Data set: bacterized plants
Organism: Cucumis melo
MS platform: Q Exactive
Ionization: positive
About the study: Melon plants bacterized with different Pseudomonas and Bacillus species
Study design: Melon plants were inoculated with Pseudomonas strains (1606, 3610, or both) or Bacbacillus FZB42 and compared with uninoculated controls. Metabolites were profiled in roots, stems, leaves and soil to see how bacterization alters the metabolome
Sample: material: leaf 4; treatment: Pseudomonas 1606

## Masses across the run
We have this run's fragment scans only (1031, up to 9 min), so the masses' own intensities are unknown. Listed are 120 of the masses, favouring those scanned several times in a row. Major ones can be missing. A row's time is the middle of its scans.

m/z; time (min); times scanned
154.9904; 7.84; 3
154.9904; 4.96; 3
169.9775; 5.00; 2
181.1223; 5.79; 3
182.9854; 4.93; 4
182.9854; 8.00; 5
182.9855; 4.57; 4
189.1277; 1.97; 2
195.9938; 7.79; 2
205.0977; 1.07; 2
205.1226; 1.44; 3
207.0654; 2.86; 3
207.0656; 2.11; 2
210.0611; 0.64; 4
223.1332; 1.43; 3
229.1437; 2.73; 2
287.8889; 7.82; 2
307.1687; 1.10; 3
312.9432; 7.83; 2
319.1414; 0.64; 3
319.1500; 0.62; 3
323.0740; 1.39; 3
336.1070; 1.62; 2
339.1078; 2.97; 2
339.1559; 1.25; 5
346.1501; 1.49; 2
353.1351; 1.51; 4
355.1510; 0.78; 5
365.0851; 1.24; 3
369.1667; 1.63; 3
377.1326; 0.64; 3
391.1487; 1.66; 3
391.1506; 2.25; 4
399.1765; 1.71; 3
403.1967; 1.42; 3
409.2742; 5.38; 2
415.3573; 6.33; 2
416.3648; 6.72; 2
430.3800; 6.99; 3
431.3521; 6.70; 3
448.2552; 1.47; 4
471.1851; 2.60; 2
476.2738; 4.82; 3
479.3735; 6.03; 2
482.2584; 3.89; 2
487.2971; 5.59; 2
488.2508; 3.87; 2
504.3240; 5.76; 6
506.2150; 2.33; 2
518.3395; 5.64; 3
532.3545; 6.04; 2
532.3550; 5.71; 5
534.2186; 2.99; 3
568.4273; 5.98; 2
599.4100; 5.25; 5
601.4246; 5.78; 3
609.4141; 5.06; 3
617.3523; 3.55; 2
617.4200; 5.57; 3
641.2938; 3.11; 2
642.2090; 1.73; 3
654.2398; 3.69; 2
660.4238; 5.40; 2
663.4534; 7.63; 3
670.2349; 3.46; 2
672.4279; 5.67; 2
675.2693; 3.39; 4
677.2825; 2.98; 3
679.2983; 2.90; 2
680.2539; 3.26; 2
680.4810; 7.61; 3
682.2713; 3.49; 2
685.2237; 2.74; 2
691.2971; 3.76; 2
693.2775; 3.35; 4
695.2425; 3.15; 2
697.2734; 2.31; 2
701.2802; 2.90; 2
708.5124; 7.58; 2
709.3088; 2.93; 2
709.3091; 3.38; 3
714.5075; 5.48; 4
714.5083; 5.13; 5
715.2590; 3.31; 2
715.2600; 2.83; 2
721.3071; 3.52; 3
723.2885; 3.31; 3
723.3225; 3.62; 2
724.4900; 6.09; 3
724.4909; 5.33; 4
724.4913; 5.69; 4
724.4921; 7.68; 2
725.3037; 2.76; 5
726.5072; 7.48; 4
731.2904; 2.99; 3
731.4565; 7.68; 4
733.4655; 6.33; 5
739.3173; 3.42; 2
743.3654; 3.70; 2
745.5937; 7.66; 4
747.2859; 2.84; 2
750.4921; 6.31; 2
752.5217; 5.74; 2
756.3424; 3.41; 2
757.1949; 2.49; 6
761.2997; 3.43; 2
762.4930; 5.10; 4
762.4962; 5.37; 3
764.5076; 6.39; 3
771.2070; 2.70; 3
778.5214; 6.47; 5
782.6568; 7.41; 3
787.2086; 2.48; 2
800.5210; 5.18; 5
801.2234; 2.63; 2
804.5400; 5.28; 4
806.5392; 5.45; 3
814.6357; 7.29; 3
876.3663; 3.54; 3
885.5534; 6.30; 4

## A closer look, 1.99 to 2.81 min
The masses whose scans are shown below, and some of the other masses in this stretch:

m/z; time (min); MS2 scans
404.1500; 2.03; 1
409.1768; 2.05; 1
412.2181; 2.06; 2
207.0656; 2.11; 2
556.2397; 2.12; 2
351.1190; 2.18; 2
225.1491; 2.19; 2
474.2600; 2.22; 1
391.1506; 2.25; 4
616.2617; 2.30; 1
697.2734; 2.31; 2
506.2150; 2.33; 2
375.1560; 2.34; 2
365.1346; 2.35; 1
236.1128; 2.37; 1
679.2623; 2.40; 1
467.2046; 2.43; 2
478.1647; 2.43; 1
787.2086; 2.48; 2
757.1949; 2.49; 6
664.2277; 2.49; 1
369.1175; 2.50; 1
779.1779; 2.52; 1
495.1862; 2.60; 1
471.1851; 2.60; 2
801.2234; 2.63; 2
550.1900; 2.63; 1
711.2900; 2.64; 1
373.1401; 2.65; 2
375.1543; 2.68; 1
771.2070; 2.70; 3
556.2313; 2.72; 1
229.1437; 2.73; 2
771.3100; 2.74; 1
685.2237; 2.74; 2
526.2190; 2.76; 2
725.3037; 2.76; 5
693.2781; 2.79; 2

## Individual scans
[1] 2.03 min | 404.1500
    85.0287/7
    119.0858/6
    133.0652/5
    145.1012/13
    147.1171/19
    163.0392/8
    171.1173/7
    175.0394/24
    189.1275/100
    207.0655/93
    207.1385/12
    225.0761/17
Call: Formula candidates: C24H22NO5+ 0.80. Under C24H22NO5+: fragments: 225.0761 C11H13O5+, 207.0655 C11H11O4+, 175.0394 C10H7O3+, 171.1173 C13H15+, 163.0392 C9H7O3+, 147.1171 C11H15+, 145.1012 C11H13+, 133.0652 C9H9O+, 119.0858 C9H11+, 85.0287 C4H5O2+. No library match.

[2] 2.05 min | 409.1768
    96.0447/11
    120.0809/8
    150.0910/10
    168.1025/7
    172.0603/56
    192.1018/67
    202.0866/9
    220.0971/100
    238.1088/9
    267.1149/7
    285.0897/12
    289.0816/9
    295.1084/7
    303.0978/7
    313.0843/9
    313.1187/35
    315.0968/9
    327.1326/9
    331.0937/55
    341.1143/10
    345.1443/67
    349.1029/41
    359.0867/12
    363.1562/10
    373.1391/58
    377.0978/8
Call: Mass differences fit C5H8 to 341.1143. By mass alone: 168.1025 C9H14NO2+, 120.0809 C8H10N+, 96.0447 C5H6NO+. Formula candidates: C23H25N2O5+ 0.09. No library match.

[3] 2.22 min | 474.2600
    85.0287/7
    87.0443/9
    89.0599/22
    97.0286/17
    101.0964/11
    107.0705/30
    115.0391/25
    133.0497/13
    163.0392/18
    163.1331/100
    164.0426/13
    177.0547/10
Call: By mass alone: 163.1331 C8H19O3+, 133.0497 C5H9O4+, 115.0391 C5H7O3+, 107.0705 C4H11O3+, 101.0964 C6H13O+, 97.0286 C5H5O2+, 89.0599 C4H9O2+, 87.0443 C4H7O2+, 85.0287 C4H5O2+. Formula candidates: C25H36N3O6+ 0.38. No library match.

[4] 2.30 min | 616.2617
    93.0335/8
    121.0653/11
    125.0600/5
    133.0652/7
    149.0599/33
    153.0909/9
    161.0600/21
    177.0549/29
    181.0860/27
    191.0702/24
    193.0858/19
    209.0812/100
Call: [M+NH4]+ of C28H38O14; a weak lead is COc1cc(C=CCO)cc(OC)c1OC(CO)C(O)c1cc(OC)c(OC2OC(CO)C(O)C(O)C2O)c(OC)c1 or something close to it. Class: Lignan glycosides.
Peak assignments: 209.0812 C11H13O4+ | 193.0858 C11H13O3+ | 191.0702 C11H11O3+ | 181.0860 C10H13O3+ | 177.0549 C10H9O3+ | 161.0600 C10H9O2+ | 153.0909 C9H13O2+ | 149.0599 C9H9O2+ | 133.0652 C9H9O+ | 125.0600 C7H9O2+ | 121.0653 C8H9O+ | 93.0335 C6H5O+
Ranked candidates for C28H38O14 [M+NH4]+: COc1cc(C=CCO)cc(OC)c1OC(CO)C(O)c1cc(OC)c(OC2OC(CO)C(O)C(O)C2O)c(OC)c1: 0.11 | COc1cc(C(O)C(COC2OC(CO)C(O)C(O)C2O)Oc2c(OC)cc(C=CCO)cc2OC)cc(OC)c1O: 0.09 | COc1cc(C(O)C(CO)Oc2c(OC)cc(C=CCOC3OC(CO)C(O)C(O)C3O)cc2OC)cc(OC)c1O: 0.04 | COc1cc(C(O)C(COC2C(O)OC(CO)C(O)C2O)Oc2c(OC)cc(C=CCO)cc2OC)cc(OC)c1O: 0.03 | something else: 0.73

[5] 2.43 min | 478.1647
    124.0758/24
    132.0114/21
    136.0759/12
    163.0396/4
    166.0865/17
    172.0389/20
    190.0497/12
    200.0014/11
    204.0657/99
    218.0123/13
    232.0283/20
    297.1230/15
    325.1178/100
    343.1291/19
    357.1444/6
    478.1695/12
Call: By mass alone: 166.0865 C9H12NO2+, 136.0759 C8H10NO+, 124.0758 C7H10NO+. Formula candidates: C22H28N3O7S+ 0.35. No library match.

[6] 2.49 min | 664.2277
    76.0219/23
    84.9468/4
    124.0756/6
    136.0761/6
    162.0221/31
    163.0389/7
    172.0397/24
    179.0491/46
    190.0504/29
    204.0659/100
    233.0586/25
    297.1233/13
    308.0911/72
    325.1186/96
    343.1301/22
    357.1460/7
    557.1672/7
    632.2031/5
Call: By mass alone: 136.0761 C8H10NO+, 124.0756 C7H10NO+. Formula candidates: C30H39N3O12P+ 0.14. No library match.

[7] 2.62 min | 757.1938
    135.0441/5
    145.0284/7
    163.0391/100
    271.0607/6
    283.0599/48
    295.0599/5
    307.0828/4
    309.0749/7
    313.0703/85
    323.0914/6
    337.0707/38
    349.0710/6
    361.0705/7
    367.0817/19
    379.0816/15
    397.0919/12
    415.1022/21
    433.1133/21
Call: [M+H]+ of C36H36O18; a weak lead is O=C(C=Cc1ccc(O)c(O)c1)OCC1OC(OC2C(c3c(O)cc4oc(-c5ccc(O)cc5)cc(=O)c4c3O)OC(CO)C(O)C2O)C(O)C(O)C1O or something close to it.
Peak assignments: 433.1133 C21H21O10+ | 415.1022 C21H19O9+ | 397.0919 C21H17O8+ | 379.0816 C21H15O7+ | 367.0817 C20H15O7+ | 361.0705 C21H13O6+ | 349.0710 C20H13O6+ | 337.0707 C19H13O6+ | 323.0914 C19H15O5+ | 313.0703 C17H13O6+ | 309.0749 C18H13O5+ | 295.0599 C17H11O5+ | 283.0599 C16H11O5+ | 271.0607 C15H11O5+ | 163.0391 C9H7O3+ | 145.0284 C9H5O2+ | 135.0441 C8H7O2+
Ranked candidates for C36H36O18 [M+H]+: O=C(C=Cc1ccc(O)c(O)c1)OCC1OC(OC2C(c3c(O)cc4oc(-c5ccc(O)cc5)cc(=O)c4c3O)OC(CO)C(O)C2O)C(O)C(O)C1O: 0.23 | Isovitexin 7-O-(6'''-caffeoyl)-glucopyranoside, O=C(C=Cc1ccc(O)c(O)c1)OCC1OC(Oc2cc3oc(-c4ccc(O)cc4)cc(=O)c3c(O)c2C2OC(CO)C(O)C(O)C2O)C(O)C(O)C1O: 0.08 | something else: 0.69

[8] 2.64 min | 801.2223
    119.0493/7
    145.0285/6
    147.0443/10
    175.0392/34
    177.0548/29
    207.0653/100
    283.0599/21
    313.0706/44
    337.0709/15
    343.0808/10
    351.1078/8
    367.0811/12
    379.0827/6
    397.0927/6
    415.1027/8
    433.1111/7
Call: [M+H]+ of C38H40O19; a weak lead is 6'''-O-Sinapoylsaponarin, COc1cc(C=CC(=O)OCC2OC(Oc3cc4oc(-c5ccc(O)cc5)cc(=O)c4c(O)c3C3OC(CO)C(O)C(O)C3O)C(O)C(O)C2O)cc(OC)c1O or something close to it.
Peak assignments: 415.1027 C21H19O9+ | 397.0927 C21H17O8+ | 379.0827 C21H15O7+ | 367.0811 C20H15O7+ | 351.1078 C17H19O8+ | 343.0808 C18H15O7+ | 337.0709 C19H13O6+ | 313.0706 C17H13O6+ | 283.0599 C16H11O5+ | 207.0653 C11H11O4+ | 177.0548 C10H9O3+ | 175.0392 C10H7O3+ | 147.0443 C9H7O2+ | 145.0285 C9H5O2+ | 119.0493 C8H7O+
Ranked candidates for C38H40O19 [M+H]+: 6'''-O-Sinapoylsaponarin, COc1cc(C=CC(=O)OCC2OC(Oc3cc4oc(-c5ccc(O)cc5)cc(=O)c4c(O)c3C3OC(CO)C(O)C(O)C3O)C(O)C(O)C2O)cc(OC)c1O: 0.15 | 2''-O-(6-sinapoylglucosyl)isovitexin, COc1cc(C=CC(=O)OCC2OC(OC3C(c4c(O)cc5oc(-c6ccc(O)cc6)cc(=O)c5c4O)OC(CO)C(O)C3O)C(O)C(O)C2O)cc(OC)c1O: 0.09 | something else: 0.76

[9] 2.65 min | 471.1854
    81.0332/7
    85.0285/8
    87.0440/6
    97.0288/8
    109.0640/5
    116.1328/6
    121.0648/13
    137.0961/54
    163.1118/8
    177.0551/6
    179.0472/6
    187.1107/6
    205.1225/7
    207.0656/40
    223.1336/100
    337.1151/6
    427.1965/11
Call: Tentative composition C22H31O11+.
Peak assignments: 427.1965 C21H31O9+ loss of CO2 | 223.1336 C13H19O3+ | 207.0656 C11H11O4+ | 205.1225 C13H17O2+ | 177.0551 C10H9O3+ | 163.1118 C11H15O+ | 137.0961 C9H13O+ | 121.0648 C8H9O+ | 109.0640 C7H9O+ | 97.0288 C5H5O2+ | 87.0440 C4H7O2+ | 85.0285 C4H5O2+ | 81.0332 C5H5O+

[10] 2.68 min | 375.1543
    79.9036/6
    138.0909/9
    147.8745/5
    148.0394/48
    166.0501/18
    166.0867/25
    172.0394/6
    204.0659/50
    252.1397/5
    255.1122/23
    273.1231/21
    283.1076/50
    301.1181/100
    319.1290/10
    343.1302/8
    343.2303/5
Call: Likely formula C19H22N2O6 ([M+H]+, ion C19H23N2O6+).
Peak assignments: 343.1302 C18H19N2O5+ loss of CH4O | 319.1290 C16H19N2O5+ loss of C3H4O | 301.1181 C16H17N2O4+ loss of C3H6O2 | 283.1076 C16H15N2O3+ loss of C3H8O3 | 273.1231 C15H17N2O3+ | 255.1122 C15H15N2O2+ | 204.0659 C11H10NO3+ | 172.0394 C10H6NO2+ | 166.0867 C9H12NO2+ | 166.0501 C8H8NO3+ | 148.0394 C8H6NO2+ | 138.0909 C8H12NO+

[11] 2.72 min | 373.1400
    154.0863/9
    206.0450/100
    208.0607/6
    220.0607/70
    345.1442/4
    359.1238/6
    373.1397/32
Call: Tentative composition C19H21N2O6+.
Peak assignments: 373.1397 C19H21N2O6+ precursor | 359.1238 C18H19N2O6+ loss of CH2 | 345.1442 C18H21N2O5+ loss of CO | 220.0607 C11H10NO4+ | 208.0607 C10H10NO4+ | 206.0450 C10H8NO4+ | 154.0863 C8H12NO2+

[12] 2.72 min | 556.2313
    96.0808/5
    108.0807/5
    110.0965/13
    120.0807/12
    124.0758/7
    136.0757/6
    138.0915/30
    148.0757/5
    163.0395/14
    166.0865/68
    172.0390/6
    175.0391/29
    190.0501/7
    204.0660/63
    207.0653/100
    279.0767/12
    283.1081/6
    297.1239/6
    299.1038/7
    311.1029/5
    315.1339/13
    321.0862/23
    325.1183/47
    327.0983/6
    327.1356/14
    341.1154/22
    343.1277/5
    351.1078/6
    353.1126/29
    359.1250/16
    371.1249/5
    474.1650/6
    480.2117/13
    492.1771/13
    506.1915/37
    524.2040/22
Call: Tentative composition C28H34N3O9+.
Peak assignments: 524.2040 C27H30N3O8+ loss of CH4O | 506.1915 C27H28N3O7+ | 492.1771 C26H26N3O7+ | 480.2117 C26H30N3O6+ loss of C2H4O3 | 474.1650 C26H24N3O6+ | 371.1249 C19H19N2O6+ | 359.1250 C18H19N2O6+ | 353.1126 C19H17N2O5+ | 351.1078 C17H19O8+ | 343.1277 C18H19N2O5+ | 327.1356 C21H17N3O+• | 327.0983 C17H15N2O5+ | 325.1183 C18H17N2O4+ | 321.0862 C18H13N2O4+ | 315.1339 C17H19N2O4+ | 311.1029 C17H15N2O4+ | 299.1038 C16H15N2O4+ | 297.1239 C17H17N2O3+ | 283.1081 C16H15N2O3+ | 279.0767 C16H11N2O3+ | 207.0653 C11H11O4+ | 204.0660 C11H10NO3+ | 190.0501 C10H8NO3+ | 175.0391 C10H7O3+ | 172.0390 C10H6NO2+ | 166.0865 C9H12NO2+ | 163.0395 C9H7O3+ | 148.0757 C9H10NO+ | 138.0915 C8H12NO+ | 136.0757 C8H10NO+ | 124.0758 C7H10NO+ | 120.0807 C8H10N+ | 110.0965 C7H12N+ | 108.0807 C7H10N+ | 96.0808 C6H10N+

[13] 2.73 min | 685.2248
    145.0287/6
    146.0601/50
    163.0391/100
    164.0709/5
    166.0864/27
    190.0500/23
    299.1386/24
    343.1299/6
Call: Formula candidates: C33H37N2O14+ 0.22. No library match.

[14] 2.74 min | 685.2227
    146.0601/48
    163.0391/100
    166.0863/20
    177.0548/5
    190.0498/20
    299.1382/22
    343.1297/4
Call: Formula candidates: C31H38N2NaO14+ 0.38. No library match.

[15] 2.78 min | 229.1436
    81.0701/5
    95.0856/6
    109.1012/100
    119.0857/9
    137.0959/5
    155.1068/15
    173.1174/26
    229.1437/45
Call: Likely formula C12H20O4 ([M+H]+, ion C12H21O4+).
Peak assignments: 229.1437 C12H21O4+ precursor | 173.1174 C9H17O3+ loss of C3H4O | 155.1068 C9H15O2+ loss of C3H6O2 | 137.0959 C9H13O+ loss of C3H8O3 | 119.0857 C9H11+ | 109.1012 C8H13+ | 95.0856 C7H11+ | 81.0701 C6H9+

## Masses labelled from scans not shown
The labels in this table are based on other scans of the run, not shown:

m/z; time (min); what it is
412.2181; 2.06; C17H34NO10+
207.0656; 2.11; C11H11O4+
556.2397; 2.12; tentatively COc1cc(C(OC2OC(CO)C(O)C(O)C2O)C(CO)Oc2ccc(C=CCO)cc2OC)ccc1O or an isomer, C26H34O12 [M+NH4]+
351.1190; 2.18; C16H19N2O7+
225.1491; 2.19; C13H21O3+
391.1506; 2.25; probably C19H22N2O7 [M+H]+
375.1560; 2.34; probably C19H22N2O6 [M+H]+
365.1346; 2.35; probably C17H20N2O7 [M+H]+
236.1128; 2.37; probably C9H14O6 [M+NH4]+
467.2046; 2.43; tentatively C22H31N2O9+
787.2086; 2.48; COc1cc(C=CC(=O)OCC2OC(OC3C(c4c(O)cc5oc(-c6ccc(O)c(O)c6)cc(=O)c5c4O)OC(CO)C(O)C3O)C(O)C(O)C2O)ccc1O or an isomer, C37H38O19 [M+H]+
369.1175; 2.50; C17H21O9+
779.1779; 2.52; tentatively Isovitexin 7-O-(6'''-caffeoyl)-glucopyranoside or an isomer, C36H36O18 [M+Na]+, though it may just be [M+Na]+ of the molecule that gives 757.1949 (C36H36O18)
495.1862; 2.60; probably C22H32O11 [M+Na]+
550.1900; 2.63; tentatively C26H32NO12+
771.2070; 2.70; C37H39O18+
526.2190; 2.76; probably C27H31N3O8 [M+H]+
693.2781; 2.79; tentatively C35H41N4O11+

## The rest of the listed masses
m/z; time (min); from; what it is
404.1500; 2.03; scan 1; not assigned
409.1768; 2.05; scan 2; not assigned
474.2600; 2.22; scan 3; not assigned
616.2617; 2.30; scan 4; tentatively COc1cc(C=CCO)cc(OC)c1OC(CO)C(O)c1cc(OC)c(OC2OC(CO)C(O)C(O)C2O)c(OC)c1 or an isomer, C28H38O14 [M+NH4]+
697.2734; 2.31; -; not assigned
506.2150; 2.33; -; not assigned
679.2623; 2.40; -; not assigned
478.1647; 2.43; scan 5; not assigned
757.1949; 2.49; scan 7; tentatively O=C(C=Cc1ccc(O)c(O)c1)OCC1OC(OC2C(c3c(O)cc4oc(-c5ccc(O)cc5)cc(=O)c4c3O)OC(CO)C(O)C2O)C(O)C(O)C1O or an isomer, C36H36O18 [M+H]+
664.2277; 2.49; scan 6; not assigned
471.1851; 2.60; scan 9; tentatively C22H31O11+
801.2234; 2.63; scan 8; tentatively 6'''-O-Sinapoylsaponarin or an isomer, C38H40O19 [M+H]+
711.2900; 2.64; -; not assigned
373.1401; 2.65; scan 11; tentatively C19H21N2O6+
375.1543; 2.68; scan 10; probably C19H22N2O6 [M+H]+
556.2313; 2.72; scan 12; tentatively C28H34N3O9+
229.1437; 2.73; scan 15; probably C12H20O4 [M+H]+
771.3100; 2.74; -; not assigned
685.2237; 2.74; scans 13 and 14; not assigned
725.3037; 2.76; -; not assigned